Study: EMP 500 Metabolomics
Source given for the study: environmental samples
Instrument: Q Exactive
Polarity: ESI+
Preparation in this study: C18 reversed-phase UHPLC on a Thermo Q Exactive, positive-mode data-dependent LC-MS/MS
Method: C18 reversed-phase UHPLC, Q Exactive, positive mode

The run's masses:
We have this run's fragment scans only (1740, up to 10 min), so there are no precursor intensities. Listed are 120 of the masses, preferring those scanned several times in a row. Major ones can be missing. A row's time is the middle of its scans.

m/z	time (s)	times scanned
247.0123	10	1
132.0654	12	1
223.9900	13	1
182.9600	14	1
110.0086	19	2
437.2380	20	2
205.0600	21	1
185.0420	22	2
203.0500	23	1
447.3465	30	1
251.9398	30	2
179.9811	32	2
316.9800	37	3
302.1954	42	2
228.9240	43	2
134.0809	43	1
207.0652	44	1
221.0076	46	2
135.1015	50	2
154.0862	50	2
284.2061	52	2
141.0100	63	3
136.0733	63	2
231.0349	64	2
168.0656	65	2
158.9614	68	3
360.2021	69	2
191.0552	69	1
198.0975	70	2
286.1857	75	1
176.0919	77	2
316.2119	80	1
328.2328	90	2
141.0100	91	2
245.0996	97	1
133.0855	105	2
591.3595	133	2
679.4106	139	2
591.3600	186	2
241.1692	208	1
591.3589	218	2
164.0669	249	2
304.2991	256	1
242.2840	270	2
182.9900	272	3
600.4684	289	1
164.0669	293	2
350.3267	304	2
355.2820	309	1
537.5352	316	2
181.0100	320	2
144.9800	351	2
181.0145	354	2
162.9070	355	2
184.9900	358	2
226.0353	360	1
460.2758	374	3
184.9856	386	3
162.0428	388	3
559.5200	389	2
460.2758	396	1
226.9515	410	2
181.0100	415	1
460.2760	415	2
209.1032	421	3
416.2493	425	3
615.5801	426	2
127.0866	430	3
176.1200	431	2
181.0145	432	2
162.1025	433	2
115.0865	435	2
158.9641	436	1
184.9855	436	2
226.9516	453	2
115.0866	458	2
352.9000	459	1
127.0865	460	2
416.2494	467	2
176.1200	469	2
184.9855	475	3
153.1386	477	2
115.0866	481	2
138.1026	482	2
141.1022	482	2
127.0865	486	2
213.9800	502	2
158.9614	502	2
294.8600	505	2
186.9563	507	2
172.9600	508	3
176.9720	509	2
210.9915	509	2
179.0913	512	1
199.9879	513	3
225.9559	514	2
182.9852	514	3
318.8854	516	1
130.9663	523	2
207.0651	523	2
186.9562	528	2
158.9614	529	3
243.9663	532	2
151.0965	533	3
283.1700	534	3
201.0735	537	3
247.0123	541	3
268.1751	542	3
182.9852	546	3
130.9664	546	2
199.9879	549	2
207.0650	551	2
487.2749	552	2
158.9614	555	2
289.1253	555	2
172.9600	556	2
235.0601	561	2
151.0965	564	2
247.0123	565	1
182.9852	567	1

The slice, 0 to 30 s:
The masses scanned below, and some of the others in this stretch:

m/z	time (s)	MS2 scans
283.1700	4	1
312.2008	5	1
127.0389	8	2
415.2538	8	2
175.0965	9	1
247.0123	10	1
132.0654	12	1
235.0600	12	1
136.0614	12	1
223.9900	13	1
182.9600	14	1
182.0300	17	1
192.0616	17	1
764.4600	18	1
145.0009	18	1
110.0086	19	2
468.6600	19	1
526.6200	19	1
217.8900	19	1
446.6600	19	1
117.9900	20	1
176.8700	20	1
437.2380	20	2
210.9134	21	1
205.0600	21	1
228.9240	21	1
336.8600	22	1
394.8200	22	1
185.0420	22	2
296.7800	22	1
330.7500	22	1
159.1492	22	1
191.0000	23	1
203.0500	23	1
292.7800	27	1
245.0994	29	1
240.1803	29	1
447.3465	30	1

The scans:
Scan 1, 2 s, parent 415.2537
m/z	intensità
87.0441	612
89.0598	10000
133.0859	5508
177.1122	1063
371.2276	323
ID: Tentative: Nonaethylene glycol (C18H38O10, [M+H]+), OCCOCCOCCOCCOCCOCCOCCOCCOCCO, or a close isomer.
Peak assignments: 87.0441 C4H7O2+; 89.0598 C4H9O2+; 371.2276 C16H35O9+ (C2H4O lost)

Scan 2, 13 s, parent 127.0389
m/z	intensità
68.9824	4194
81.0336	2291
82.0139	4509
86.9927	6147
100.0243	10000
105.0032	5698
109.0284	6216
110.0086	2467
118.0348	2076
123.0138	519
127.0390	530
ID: Ion formula probably C6H7O3+. Some main peaks are unassigned, so the spectrum may be mixed.

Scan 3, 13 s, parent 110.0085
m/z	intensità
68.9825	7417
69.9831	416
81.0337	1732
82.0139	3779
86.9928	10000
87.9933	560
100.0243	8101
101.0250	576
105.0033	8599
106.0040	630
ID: Probably not a sample metabolite as such: magnesium adduct ion, MgC3H4NO2+. Estimated probability 0.96.

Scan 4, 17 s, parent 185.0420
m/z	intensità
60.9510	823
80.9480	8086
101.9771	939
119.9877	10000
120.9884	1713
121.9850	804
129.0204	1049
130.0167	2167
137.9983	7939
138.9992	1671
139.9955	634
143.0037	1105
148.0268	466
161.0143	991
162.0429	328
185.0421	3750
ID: Ion formula probably C6H10NaO5+. This scan alone may not settle the call. Some main peaks are unassigned, so the spectrum may be mixed.

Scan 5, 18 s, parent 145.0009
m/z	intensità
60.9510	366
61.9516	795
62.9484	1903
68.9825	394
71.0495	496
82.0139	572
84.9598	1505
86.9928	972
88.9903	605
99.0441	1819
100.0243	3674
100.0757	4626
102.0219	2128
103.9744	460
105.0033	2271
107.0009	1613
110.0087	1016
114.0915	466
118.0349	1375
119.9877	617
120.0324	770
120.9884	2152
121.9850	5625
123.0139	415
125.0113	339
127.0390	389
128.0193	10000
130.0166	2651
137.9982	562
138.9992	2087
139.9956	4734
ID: Formula: undetermined. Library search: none.

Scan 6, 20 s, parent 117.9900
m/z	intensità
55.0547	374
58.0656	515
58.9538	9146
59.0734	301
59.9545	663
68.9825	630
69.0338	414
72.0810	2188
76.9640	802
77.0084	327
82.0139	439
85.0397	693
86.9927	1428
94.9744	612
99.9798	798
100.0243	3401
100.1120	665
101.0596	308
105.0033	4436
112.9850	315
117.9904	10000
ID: Probably not a sample metabolite as such: magnesium adduct ion, MgC2H5NOCl+. Estimated probability 0.74.

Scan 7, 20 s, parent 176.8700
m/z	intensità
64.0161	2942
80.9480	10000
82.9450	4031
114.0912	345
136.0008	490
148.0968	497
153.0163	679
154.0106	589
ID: Likely inorganic or metal-containing ion. This scan alone may not settle the call. Estimated probability 0.78.

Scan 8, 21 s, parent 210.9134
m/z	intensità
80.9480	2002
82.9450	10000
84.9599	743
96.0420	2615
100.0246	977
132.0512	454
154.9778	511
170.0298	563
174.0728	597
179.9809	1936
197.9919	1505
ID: Likely inorganic or metal-containing ion. This scan alone may not settle the call. Estimated probability 0.78.

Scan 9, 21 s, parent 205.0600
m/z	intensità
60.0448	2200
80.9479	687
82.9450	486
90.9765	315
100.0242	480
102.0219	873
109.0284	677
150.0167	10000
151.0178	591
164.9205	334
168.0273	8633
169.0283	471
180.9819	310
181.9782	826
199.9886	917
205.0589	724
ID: Fragments with one fitting formula: 109.0284 C6H5O2+, 60.0448 C2H6NO+. Formula: undetermined. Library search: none.

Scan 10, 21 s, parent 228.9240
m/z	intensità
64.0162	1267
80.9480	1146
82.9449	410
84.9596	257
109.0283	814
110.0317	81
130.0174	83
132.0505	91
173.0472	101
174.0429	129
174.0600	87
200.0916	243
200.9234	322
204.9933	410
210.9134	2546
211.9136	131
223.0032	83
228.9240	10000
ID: Likely inorganic or metal-containing ion. Estimated probability 0.80.

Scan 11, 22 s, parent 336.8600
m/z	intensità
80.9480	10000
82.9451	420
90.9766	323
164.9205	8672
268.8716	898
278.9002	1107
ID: Likely inorganic or metal-containing ion. Estimated probability 0.80.

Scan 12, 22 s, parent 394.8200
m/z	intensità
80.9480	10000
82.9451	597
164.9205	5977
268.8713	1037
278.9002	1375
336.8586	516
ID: Likely inorganic or metal-containing ion. Estimated probability 0.80.

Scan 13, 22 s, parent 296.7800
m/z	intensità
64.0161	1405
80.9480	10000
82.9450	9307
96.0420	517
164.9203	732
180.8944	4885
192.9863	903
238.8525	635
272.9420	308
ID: Likely inorganic or metal-containing ion. Estimated probability 0.80.

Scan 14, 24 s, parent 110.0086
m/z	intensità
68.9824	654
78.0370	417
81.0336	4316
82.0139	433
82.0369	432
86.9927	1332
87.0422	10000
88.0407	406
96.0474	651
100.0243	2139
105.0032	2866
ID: Probably not a sample metabolite as such: magnesium adduct ion, MgC3H4NO2+. This scan alone may not settle the call. Estimated probability 0.94.

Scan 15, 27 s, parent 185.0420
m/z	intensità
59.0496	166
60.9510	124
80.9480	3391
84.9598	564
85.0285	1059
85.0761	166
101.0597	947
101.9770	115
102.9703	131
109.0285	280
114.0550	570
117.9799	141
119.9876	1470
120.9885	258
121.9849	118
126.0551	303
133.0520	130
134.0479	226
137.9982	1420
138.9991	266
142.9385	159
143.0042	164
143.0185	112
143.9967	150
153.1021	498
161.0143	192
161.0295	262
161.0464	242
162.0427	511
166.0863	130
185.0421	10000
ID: Ion formula probably C6H10NaO5+.

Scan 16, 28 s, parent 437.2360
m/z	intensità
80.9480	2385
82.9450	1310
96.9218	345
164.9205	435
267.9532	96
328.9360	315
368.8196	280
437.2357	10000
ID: Ion formula probably C18H38NaO10+. This ion alone may not settle the call.

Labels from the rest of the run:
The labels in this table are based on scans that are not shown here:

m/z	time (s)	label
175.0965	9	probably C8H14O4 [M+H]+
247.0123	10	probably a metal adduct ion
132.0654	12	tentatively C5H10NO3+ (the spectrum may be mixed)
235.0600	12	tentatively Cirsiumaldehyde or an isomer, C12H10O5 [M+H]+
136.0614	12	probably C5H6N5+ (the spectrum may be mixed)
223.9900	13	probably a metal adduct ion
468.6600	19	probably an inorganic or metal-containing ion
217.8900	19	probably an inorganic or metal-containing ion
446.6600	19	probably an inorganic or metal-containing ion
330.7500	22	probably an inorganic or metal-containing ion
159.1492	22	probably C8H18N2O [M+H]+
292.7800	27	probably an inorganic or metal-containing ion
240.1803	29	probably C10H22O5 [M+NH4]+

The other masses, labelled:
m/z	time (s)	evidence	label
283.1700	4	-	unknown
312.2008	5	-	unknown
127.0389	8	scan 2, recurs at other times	tentatively C6H7O3+ (the spectrum may be mixed) (perhaps background, or a peak's tail)
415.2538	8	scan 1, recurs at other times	tentatively Nonaethylene glycol or an isomer, C18H38O10 [M+H]+, usually a lab contaminant (perhaps background, or a peak's tail)
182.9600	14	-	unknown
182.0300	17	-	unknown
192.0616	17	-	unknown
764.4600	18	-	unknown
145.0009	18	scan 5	unknown
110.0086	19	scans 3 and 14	probably a magnesium adduct ion
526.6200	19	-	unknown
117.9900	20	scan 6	probably a magnesium adduct ion
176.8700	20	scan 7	probably an inorganic or metal-containing ion
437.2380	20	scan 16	tentatively C18H38NaO10+
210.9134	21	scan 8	probably an inorganic or metal-containing ion
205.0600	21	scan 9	unknown
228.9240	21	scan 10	probably an inorganic or metal-containing ion
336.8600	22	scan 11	probably an inorganic or metal-containing ion
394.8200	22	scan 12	probably an inorganic or metal-containing ion
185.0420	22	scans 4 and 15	tentatively C6H10NaO5+ (the spectrum may be mixed)
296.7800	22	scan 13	probably an inorganic or metal-containing ion
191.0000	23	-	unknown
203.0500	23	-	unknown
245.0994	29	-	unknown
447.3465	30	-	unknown